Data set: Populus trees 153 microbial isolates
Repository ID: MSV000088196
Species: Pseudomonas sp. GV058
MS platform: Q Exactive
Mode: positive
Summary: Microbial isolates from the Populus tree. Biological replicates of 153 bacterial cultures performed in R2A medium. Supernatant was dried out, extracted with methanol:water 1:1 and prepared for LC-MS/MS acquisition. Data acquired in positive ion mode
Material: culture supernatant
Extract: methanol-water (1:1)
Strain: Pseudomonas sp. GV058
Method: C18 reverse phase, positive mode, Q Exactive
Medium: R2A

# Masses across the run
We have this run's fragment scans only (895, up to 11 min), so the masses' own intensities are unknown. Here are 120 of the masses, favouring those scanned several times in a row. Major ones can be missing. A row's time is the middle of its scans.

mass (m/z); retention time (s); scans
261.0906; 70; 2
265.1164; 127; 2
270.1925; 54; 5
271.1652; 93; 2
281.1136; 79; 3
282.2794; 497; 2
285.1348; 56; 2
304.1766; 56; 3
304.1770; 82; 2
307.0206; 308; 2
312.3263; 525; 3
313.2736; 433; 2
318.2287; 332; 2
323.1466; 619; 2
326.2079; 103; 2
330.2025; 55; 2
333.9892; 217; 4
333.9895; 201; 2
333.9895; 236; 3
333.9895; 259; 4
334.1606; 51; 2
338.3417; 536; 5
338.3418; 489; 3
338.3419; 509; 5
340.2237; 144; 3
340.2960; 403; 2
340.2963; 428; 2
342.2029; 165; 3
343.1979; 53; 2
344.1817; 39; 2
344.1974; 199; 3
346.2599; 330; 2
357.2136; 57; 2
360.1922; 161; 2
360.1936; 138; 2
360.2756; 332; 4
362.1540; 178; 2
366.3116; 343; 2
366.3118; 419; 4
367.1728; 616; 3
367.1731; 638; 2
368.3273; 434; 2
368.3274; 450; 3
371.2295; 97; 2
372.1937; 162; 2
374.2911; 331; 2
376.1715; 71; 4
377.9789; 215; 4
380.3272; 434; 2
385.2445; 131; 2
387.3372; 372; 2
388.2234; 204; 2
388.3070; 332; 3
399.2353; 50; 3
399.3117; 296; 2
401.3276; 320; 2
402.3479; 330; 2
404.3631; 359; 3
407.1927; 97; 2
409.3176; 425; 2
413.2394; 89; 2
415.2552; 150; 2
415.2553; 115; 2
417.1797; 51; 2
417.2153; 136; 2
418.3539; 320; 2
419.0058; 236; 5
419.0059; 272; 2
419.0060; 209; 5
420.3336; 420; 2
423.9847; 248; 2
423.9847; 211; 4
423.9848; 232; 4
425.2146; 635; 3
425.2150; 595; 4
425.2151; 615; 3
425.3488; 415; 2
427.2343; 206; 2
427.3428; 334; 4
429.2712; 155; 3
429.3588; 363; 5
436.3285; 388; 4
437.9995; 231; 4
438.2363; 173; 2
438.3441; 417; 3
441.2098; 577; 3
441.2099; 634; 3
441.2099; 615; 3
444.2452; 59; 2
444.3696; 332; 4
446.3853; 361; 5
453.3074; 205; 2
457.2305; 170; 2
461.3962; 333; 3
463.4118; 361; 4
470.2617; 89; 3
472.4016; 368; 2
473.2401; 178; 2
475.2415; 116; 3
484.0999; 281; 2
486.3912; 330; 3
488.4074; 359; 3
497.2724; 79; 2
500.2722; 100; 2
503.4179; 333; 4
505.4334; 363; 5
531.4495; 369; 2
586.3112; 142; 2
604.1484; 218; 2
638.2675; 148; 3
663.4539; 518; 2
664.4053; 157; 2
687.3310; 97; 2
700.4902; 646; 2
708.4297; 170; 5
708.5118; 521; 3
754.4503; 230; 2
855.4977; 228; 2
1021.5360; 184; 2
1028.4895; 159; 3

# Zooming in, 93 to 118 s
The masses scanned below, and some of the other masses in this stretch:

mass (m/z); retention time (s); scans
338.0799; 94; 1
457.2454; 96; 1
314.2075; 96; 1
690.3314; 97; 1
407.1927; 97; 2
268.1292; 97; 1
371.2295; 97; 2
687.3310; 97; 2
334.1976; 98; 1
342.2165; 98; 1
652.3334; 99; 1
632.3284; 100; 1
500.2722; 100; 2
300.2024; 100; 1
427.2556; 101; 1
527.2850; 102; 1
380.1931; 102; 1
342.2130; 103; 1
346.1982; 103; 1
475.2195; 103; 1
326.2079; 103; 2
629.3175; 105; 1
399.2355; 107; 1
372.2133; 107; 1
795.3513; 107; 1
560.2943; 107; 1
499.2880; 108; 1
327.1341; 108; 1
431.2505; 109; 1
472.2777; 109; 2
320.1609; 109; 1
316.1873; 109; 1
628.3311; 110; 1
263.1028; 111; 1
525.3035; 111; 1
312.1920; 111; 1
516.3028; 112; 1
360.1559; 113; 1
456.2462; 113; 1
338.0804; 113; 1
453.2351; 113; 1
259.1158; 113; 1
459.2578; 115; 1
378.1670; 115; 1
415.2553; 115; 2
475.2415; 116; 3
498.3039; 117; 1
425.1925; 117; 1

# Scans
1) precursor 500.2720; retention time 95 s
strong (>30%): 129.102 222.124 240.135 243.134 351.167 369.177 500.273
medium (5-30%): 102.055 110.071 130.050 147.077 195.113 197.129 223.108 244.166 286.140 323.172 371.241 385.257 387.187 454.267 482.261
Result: Likely formula C22H37N5O8 ([M+H]+, ion C22H38N5O8+).
Peaks: m/z 102.055 C4H8NO2+; m/z 110.071 C5H8N3+; m/z 130.050 C5H8NO3+; m/z 147.077 C5H11N2O3+; m/z 195.113 C10H15N2O2+; m/z 197.129 C10H17N2O2+; m/z 222.124 C11H16N3O2+; m/z 223.108 C11H15N2O3+; m/z 240.135 C11H18N3O3+; m/z 243.134 C11H19N2O4+; m/z 244.166 C11H22N3O3+; m/z 286.140 C12H20N3O5+; m/z 351.167 C16H23N4O5+ loss of C6H15NO3; m/z 369.177 C16H25N4O6+ loss of C6H13NO2; m/z 371.241 C18H33N3O5+•; m/z 387.187 C16H27N4O7+ loss of C6H11NO; m/z 454.267 C21H36N5O6+ loss of CH2O2; m/z 482.261 C22H36N5O7+ loss of H2O; m/z 500.273 precursor

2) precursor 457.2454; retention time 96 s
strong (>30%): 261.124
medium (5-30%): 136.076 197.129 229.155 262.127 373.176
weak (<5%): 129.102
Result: Tentatively Mabetailiamide, CC(C)C1NC(=O)C2CCCN2C(=O)C(Cc2ccc(O)cc2)NC(=O)C2CCCN2C1=O or a related isomer (C24H32N4O5, [M+H]+). Class: Carboxylic acids and derivatives.
Peaks: m/z 136.076 C8H10NO+; m/z 197.129 C10H17N2O2+; m/z 229.155 C11H21N2O3+; m/z 261.124 C14H17N2O3+ loss of C10H16N2O2; m/z 373.176 C20H25N2O5+ loss of C4H8N2

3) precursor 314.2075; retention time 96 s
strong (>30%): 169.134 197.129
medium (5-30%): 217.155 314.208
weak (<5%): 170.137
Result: [M+H]+ of C15H27N3O4; probably Pro-Val-Val, CC(C)C(NC(=O)C(NC(=O)C1CCCN1)C(C)C)C(=O)O or a near isomer. Class: Polypeptides.
Peaks: m/z 169.134 C9H17N2O+ loss of C6H11NO3; m/z 197.129 C10H17N2O2+ loss of C5H11NO2; m/z 217.155 C10H21N2O3+ loss of C5H7NO; m/z 314.208 precursor

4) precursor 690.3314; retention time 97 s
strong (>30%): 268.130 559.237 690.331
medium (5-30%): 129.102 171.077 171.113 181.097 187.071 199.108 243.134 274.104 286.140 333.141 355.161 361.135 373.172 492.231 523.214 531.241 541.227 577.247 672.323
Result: Ion formula probably C28H48N7O13+.
Peaks: m/z 171.077 C7H11N2O3+; m/z 171.113 C8H15N2O2+; m/z 181.097 C9H13N2O2+; m/z 187.071 C7H11N2O4+; m/z 199.108 C9H15N2O3+; m/z 243.134 C11H19N2O4+; m/z 268.130 C12H18N3O4+; m/z 286.140 C12H20N3O5+; m/z 333.141 C12H21N4O7+; m/z 492.231 C19H34N5O10+ loss of C9H14N2O3; m/z 523.214 C21H35N2O13+ loss of C7H13N5; m/z 531.241 C21H35N6O10+ loss of C7H13NO3; m/z 559.237 C22H35N6O11+ loss of C6H13NO2; m/z 577.247 C22H37N6O12+ loss of C6H11NO; m/z 672.323 C28H46N7O12+ loss of H2O; m/z 690.331 precursor

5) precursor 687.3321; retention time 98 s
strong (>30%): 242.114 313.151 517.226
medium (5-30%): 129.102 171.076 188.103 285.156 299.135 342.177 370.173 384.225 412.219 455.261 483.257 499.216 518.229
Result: Likely formula C28H46N8O12 ([M+H]+, ion C28H47N8O12+).
Peaks: m/z 171.076 C7H11N2O3+; m/z 188.103 C7H14N3O3+; m/z 242.114 C10H16N3O4+; m/z 285.156 C12H21N4O4+; m/z 313.151 C13H21N4O5+; m/z 370.173 C15H24N5O6+; m/z 517.226 C20H33N6O10+ loss of C8H14N2O2

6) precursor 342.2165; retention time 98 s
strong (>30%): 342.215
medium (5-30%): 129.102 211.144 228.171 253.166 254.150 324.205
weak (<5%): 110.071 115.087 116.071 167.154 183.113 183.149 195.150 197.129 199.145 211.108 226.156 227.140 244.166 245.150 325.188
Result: Ion formula probably C15H28N5O4+.
Peaks: m/z 110.071 C5H8N3+; m/z 115.087 C5H11N2O+; m/z 116.071 C5H10NO2+; m/z 167.154 C10H19N2+ loss of C5H9N3O4; m/z 183.113 C9H15N2O2+ loss of C6H13N3O2; m/z 183.149 C10H19N2O+ loss of C5H9N3O3; m/z 195.150 C11H19N2O+ loss of C4H9N3O3; m/z 197.129 C10H17N2O2+ loss of C5H11N3O2; m/z 199.145 C10H19N2O2+ loss of C5H9N3O2; m/z 211.108 C10H15N2O3+ loss of C5H13N3O; m/z 211.144 C11H19N2O2+ loss of C4H9N3O2; m/z 226.156 C11H20N3O2+ loss of C4H8N2O2; m/z 227.140 C11H19N2O3+ loss of C4H9N3O; m/z 228.171 C11H22N3O2+ loss of C4H6N2O2; m/z 244.166 C11H22N3O3+ loss of C4H6N2O; m/z 245.150 C11H21N2O4+ loss of C4H7N3; m/z 253.166 C12H21N4O2+ loss of C3H7NO2; m/z 254.150 C12H20N3O3+ loss of C3H8N2O; m/z 325.188 C15H25N4O4+ loss of NH3; m/z 342.215 precursor

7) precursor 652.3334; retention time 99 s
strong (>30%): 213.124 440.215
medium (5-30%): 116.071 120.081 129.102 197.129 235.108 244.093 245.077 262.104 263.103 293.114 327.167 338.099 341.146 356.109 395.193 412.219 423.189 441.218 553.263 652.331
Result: Likely formula C29H45N7O10 ([M+H]+, ion C29H46N7O10+).
Peaks: m/z 116.071 C5H10NO2+; m/z 120.081 C8H10N+; m/z 197.129 C10H17N2O2+; m/z 213.124 C10H17N2O3+; m/z 235.108 C12H15N2O3+; m/z 244.093 C9H14N3O5+; m/z 245.077 C9H13N2O6+; m/z 263.103 C13H15N2O4+; m/z 327.167 C14H23N4O5+; m/z 341.146 C14H21N4O6+; m/z 423.189 C19H27N4O7+; m/z 440.215 C19H30N5O7+; m/z 553.263 C24H37N6O9+ loss of C5H9NO; m/z 652.331 precursor

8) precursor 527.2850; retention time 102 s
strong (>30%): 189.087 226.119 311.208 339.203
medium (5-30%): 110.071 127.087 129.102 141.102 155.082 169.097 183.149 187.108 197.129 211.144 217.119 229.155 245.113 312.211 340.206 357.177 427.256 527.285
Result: Likely formula C23H38N6O8 ([M+H]+, ion C23H39N6O8+). This scan alone may not settle the call.
Peaks: m/z 110.071 C5H8N3+; m/z 127.087 C6H11N2O+; m/z 141.102 C7H13N2O+; m/z 155.082 C7H11N2O2+; m/z 169.097 C8H13N2O2+; m/z 183.149 C10H19N2O+; m/z 187.108 C8H15N2O3+; m/z 189.087 C7H13N2O4+; m/z 197.129 C10H17N2O2+; m/z 211.144 C11H19N2O2+; m/z 217.119 C9H17N2O4+; m/z 226.119 C10H16N3O3+; m/z 229.155 C11H21N2O3+; m/z 245.113 C10H17N2O5+; m/z 311.208 C15H27N4O3+; m/z 339.203 C16H27N4O4+ loss of C7H12N2O4; m/z 357.177 C15H25N4O6+ loss of C8H14N2O2; m/z 427.256 C20H35N4O6+ loss of C3H4N2O2; m/z 527.285 precursor

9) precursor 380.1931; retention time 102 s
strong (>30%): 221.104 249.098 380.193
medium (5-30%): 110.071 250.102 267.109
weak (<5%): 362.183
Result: Likely formula C17H25N5O5 ([M+H]+, ion C17H26N5O5+). Class: Polypeptides.
Peaks: m/z 110.071 C5H8N3+; m/z 221.104 C10H13N4O2+ loss of C7H13NO3; m/z 249.098 C11H13N4O3+ loss of C6H13NO2; m/z 267.109 C11H15N4O4+ loss of C6H11NO; m/z 362.183 C17H24N5O4+ loss of H2O; m/z 380.193 precursor

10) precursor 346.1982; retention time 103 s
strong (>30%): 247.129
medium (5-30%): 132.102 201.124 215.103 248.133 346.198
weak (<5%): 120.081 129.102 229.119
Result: Tentatively Ile-Asp-Val, CCC(C)C(N)C(=O)NC(CC(=O)O)C(=O)NC(C(=O)O)C(C)C or a related isomer (C15H27N3O6, [M+H]+). Class: Polypeptides.
Peaks: m/z 120.081 C8H10N+; m/z 132.102 C6H14NO2+; m/z 201.124 C9H17N2O3+ loss of C6H11NO3; m/z 215.103 C9H15N2O4+ loss of C6H13NO2; m/z 229.119 C10H17N2O4+ loss of C5H11NO2; m/z 247.129 C10H19N2O5+ loss of C5H9NO; m/z 346.198 precursor

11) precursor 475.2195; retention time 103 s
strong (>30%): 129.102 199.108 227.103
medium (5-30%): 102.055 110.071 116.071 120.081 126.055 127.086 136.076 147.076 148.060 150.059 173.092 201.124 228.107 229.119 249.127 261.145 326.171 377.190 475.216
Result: Ion formula probably C23H31N4O7+.
Peaks: m/z 102.055 C4H8NO2+; m/z 110.071 C5H8N3+; m/z 116.071 C5H10NO2+; m/z 120.081 C8H10N+; m/z 126.055 C6H8NO2+; m/z 127.086 C6H11N2O+; m/z 136.076 C8H10NO+; m/z 147.076 C5H11N2O3+; m/z 148.060 C5H10NO4+; m/z 173.092 C7H13N2O3+; m/z 199.108 C9H15N2O3+; m/z 201.124 C9H17N2O3+; m/z 227.103 C10H15N2O4+; m/z 229.119 C10H17N2O4+; m/z 249.127 C18H17O+; m/z 261.145 C11H21N2O5+; m/z 326.171 C15H24N3O5+ loss of C8H7NO2; m/z 475.216 precursor

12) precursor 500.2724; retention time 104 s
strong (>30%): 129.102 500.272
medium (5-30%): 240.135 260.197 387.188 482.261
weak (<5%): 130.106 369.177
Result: Ion formula probably C22H38N5O8+.
Peaks: m/z 240.135 C11H18N3O3+; m/z 260.197 C12H26N3O3+; m/z 369.177 C16H25N4O6+ loss of C6H13NO2; m/z 387.188 C16H27N4O7+ loss of C6H11NO; m/z 482.261 C22H36N5O7+ loss of H2O; m/z 500.272 precursor

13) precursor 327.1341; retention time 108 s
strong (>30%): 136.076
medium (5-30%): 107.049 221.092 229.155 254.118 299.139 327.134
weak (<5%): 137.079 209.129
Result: [M+H]+ of C18H18N2O4; probably O=C1NC(Cc2ccc(O)cc2)C(=O)NC1Cc1ccc(O)cc1 or a near isomer. Class: Carboxylic acids and derivatives.
Peaks: m/z 107.049 C7H7O+; m/z 136.076 C8H10NO+ loss of C10H9NO3; m/z 221.092 C11H13N2O3+ loss of C7H6O; m/z 254.118 C16H16NO2+ loss of C2H3NO2; m/z 299.139 C17H19N2O3+ loss of CO; m/z 327.134 precursor

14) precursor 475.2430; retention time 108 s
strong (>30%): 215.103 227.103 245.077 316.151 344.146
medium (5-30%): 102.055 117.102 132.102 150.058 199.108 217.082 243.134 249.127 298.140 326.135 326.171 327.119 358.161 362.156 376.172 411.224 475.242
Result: Small ions: 132.102 C6H14NO2+, 117.102 C5H13N2O+, 102.055 C4H8NO2+. No formula scored well. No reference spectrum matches.

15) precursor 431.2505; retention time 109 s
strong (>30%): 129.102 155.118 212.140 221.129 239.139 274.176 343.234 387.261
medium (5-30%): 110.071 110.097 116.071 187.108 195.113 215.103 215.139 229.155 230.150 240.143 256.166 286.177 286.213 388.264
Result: Likely formula C19H34N4O7 ([M+H]+, ion C19H35N4O7+). This scan alone may not settle the call.
Peaks: m/z 110.071 C5H8N3+; m/z 110.097 C7H12N+; m/z 116.071 C5H10NO2+; m/z 155.118 C8H15N2O+; m/z 187.108 C8H15N2O3+; m/z 195.113 C10H15N2O2+; m/z 212.140 C10H18N3O2+; m/z 215.103 C9H15N2O4+; m/z 215.139 C10H19N2O3+; m/z 221.129 C12H17N2O2+; m/z 229.155 C11H21N2O3+; m/z 230.150 C10H20N3O3+; m/z 239.139 C12H19N2O3+ loss of C7H16N2O4; m/z 256.166 C12H22N3O3+ loss of C7H13NO4; m/z 274.176 C12H24N3O4+ loss of C7H11NO3; m/z 286.177 C13H24N3O4+ loss of C6H11NO3; m/z 286.213 C14H28N3O3+ loss of C5H7NO4; m/z 343.234 C16H31N4O4+ loss of C3H4O3; m/z 387.261 C18H35N4O5+ loss of CO2

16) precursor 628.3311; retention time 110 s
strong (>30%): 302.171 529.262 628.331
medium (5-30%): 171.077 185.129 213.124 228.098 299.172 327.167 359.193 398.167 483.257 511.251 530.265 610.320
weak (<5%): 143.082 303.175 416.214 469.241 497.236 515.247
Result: Ion formula probably C27H46N7O10+.
Peaks: m/z 143.082 C6H11N2O2+; m/z 171.077 C7H11N2O3+; m/z 185.129 C9H17N2O2+; m/z 213.124 C10H17N2O3+; m/z 228.098 C9H14N3O4+; m/z 299.172 C13H23N4O4+; m/z 302.171 C13H24N3O5+; m/z 327.167 C14H23N4O5+; m/z 398.167 C16H24N5O7+; m/z 416.214 C17H30N5O7+; m/z 469.241 C20H33N6O7+ loss of C7H13NO3; m/z 483.257 C21H35N6O7+ loss of C6H11NO3; m/z 497.236 C21H33N6O8+ loss of C6H13NO2; m/z 511.251 C22H35N6O8+ loss of C5H11NO2; m/z 515.247 C21H35N6O9+ loss of C6H11NO; m/z 529.262 C22H37N6O9+ loss of C5H9NO; m/z 610.320 C27H44N7O9+ loss of H2O; m/z 628.331 precursor

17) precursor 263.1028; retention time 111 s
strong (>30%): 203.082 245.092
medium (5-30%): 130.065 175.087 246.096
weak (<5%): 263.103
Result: Tentatively O=C(O)CC1NC(=O)C(Cc2ccccc2)NC1=O or a related isomer (C13H14N2O4, [M+H]+).
Peaks: m/z 130.065 C9H8N+ loss of C4H7NO4; m/z 175.087 C10H11N2O+ loss of C3H4O3; m/z 203.082 C11H11N2O2+ loss of C2H4O2; m/z 245.092 C13H13N2O3+ loss of H2O; m/z 263.103 precursor

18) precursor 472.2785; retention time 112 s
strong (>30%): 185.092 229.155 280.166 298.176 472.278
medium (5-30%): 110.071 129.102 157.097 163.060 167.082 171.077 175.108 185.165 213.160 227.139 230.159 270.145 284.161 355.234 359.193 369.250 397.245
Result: Ion formula probably C21H38N5O7+.
Peaks: m/z 110.071 C5H8N3+; m/z 157.097 C7H13N2O2+; m/z 163.060 C6H11O5+; m/z 167.082 C8H11N2O2+; m/z 171.077 C7H11N2O3+; m/z 175.108 C7H15N2O3+; m/z 185.092 C8H13N2O3+; m/z 185.165 C10H21N2O+; m/z 213.160 C11H21N2O2+; m/z 227.139 C11H19N2O3+; m/z 229.155 C11H21N2O3+; m/z 270.145 C12H20N3O4+; m/z 280.166 C14H22N3O3+ loss of C7H16N2O4; m/z 284.161 C13H22N3O4+ loss of C8H16N2O3; m/z 298.176 C14H24N3O4+ loss of C7H14N2O3; m/z 355.234 C17H31N4O4+ loss of C4H7NO3; m/z 359.193 C15H27N4O6+ loss of C6H11NO; m/z 369.250 C18H33N4O4+ loss of C3H5NO3; m/z 397.245 C19H33N4O5+ loss of C2H5NO2; m/z 472.278 precursor

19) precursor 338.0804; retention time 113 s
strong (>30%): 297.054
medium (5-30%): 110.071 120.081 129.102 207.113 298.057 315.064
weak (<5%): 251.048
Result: Ranked ion formulas (unconfirmed): C14H16N3O5S+ 0.69. The first would be C14H15N3O5S as [M+H]+. If C14H16N3O5S+: fragments: 297.054 C12H13N2O5S+, 251.048 C11H11N2O3S+, 207.113 C11H15N2O2+, 120.081 C8H10N+, 110.071 C5H8N3+. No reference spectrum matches.

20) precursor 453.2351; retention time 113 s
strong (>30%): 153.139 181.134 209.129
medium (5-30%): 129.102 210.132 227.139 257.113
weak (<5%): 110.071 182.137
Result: Likely formula C21H32N4O7 ([M+H]+, ion C21H33N4O7+).
Peaks: m/z 110.071 C5H8N3+; m/z 153.139 C9H17N2+; m/z 181.134 C10H17N2O+; m/z 209.129 C11H17N2O2+; m/z 227.139 C11H19N2O3+; m/z 257.113 C11H17N2O5+ loss of C10H16N2O2

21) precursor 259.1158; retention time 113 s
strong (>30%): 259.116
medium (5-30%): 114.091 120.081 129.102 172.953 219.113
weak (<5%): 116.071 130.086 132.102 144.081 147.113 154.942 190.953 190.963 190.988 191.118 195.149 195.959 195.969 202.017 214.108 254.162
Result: Small ions: 147.113 C6H15N2O2+, 130.086 C6H12NO2+, 120.081 C8H10N+, 116.071 C5H10NO2+, 114.091 C6H12NO+. Commonly read as 120.081 (phenylalanine immonium), though other structures fit. No formula scored well. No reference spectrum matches.

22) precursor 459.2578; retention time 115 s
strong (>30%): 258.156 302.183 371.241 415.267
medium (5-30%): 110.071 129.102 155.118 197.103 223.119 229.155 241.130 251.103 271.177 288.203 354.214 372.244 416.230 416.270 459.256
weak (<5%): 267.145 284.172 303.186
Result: Small ions: 155.118 C8H15N2O+, 110.071 C5H8N3+. No formula scored well. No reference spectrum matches.

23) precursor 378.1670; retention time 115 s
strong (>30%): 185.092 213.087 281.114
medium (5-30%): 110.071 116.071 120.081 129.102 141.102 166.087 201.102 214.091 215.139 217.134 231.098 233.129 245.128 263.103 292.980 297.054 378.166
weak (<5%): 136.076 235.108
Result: Tentatively Pro-Asp-Phe, O=C(O)CC(NC(=O)C1CCCN1)C(=O)NC(Cc1ccccc1)C(=O)O or a related isomer (C18H23N3O6, [M+H]+).
Peaks: m/z 110.071 C5H8N3+; m/z 116.071 C5H10NO2+; m/z 120.081 C8H10N+; m/z 136.076 C8H10NO+; m/z 141.102 C7H13N2O+; m/z 166.087 C9H12NO2+; m/z 185.092 C8H13N2O3+ loss of C10H11NO3; m/z 201.102 C12H13N2O+ loss of C6H11NO5; m/z 213.087 C9H13N2O4+ loss of C9H11NO2; m/z 215.139 C10H19N2O3+ loss of C8H5NO3; m/z 217.134 C13H17N2O+ loss of C5H7NO5; m/z 231.098 C9H15N2O5+ loss of C9H9NO; m/z 233.129 C13H17N2O2+ loss of C5H7NO4; m/z 235.108 C12H15N2O3+ loss of C6H9NO3; m/z 245.128 C14H17N2O2+ loss of C4H7NO4; m/z 263.103 C13H15N2O4+ loss of C5H9NO2; m/z 281.114 C13H17N2O5+ loss of C5H7NO; m/z 378.166 precursor
Possible structures for C18H23N3O6 [M+H]+ (probability): Pro-Asp-Phe, O=C(O)CC(NC(=O)C1CCCN1)C(=O)NC(Cc1ccccc1)C(=O)O, p=33%; something else, p=67%

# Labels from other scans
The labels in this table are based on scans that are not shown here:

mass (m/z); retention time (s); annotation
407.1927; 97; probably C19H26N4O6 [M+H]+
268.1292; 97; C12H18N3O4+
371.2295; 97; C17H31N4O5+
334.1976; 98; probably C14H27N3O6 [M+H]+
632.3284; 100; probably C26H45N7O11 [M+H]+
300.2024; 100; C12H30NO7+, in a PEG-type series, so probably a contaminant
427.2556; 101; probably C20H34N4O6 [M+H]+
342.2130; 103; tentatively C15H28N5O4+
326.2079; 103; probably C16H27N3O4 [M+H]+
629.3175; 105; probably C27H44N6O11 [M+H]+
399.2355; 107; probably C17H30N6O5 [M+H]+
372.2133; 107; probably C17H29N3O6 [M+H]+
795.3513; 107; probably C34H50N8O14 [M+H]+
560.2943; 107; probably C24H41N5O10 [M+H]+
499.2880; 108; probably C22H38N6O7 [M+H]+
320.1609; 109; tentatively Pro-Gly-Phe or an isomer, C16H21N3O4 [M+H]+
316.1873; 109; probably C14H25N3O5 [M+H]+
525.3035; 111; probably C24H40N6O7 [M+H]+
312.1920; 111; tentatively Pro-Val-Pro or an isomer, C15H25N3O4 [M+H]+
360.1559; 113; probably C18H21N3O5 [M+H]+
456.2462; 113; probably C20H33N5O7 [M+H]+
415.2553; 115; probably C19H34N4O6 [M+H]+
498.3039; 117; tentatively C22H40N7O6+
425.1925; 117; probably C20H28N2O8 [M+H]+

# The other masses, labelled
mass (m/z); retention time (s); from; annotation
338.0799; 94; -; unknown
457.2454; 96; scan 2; tentatively Mabetailiamide or an isomer, C24H32N4O5 [M+H]+
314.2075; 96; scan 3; likely Pro-Val-Val or an isomer, C15H27N3O4 [M+H]+
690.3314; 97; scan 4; tentatively C28H48N7O13+
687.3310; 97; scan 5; probably C28H46N8O12 [M+H]+
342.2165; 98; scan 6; tentatively C15H28N5O4+
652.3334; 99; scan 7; probably C29H45N7O10 [M+H]+
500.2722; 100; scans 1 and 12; probably C22H37N5O8 [M+H]+
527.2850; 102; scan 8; probably C23H38N6O8 [M+H]+
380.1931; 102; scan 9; probably C17H25N5O5 [M+H]+
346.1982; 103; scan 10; tentatively Ile-Asp-Val or an isomer, C15H27N3O6 [M+H]+
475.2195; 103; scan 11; tentatively C23H31N4O7+
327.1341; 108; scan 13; likely O=C1NC(Cc2ccc(O)cc2)C(=O)NC1Cc1ccc(O)cc1 or an isomer, C18H18N2O4 [M+H]+
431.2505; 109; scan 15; probably C19H34N4O7 [M+H]+
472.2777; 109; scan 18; tentatively C21H38N5O7+
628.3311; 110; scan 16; tentatively C27H46N7O10+
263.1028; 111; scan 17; tentatively O=C(O)CC1NC(=O)C(Cc2ccccc2)NC1=O or an isomer, C13H14N2O4 [M+H]+
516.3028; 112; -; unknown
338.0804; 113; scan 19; unknown
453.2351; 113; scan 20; probably C21H32N4O7 [M+H]+
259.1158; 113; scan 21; unknown
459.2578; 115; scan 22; unknown
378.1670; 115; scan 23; tentatively Pro-Asp-Phe or an isomer, C18H23N3O6 [M+H]+
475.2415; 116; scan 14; unknown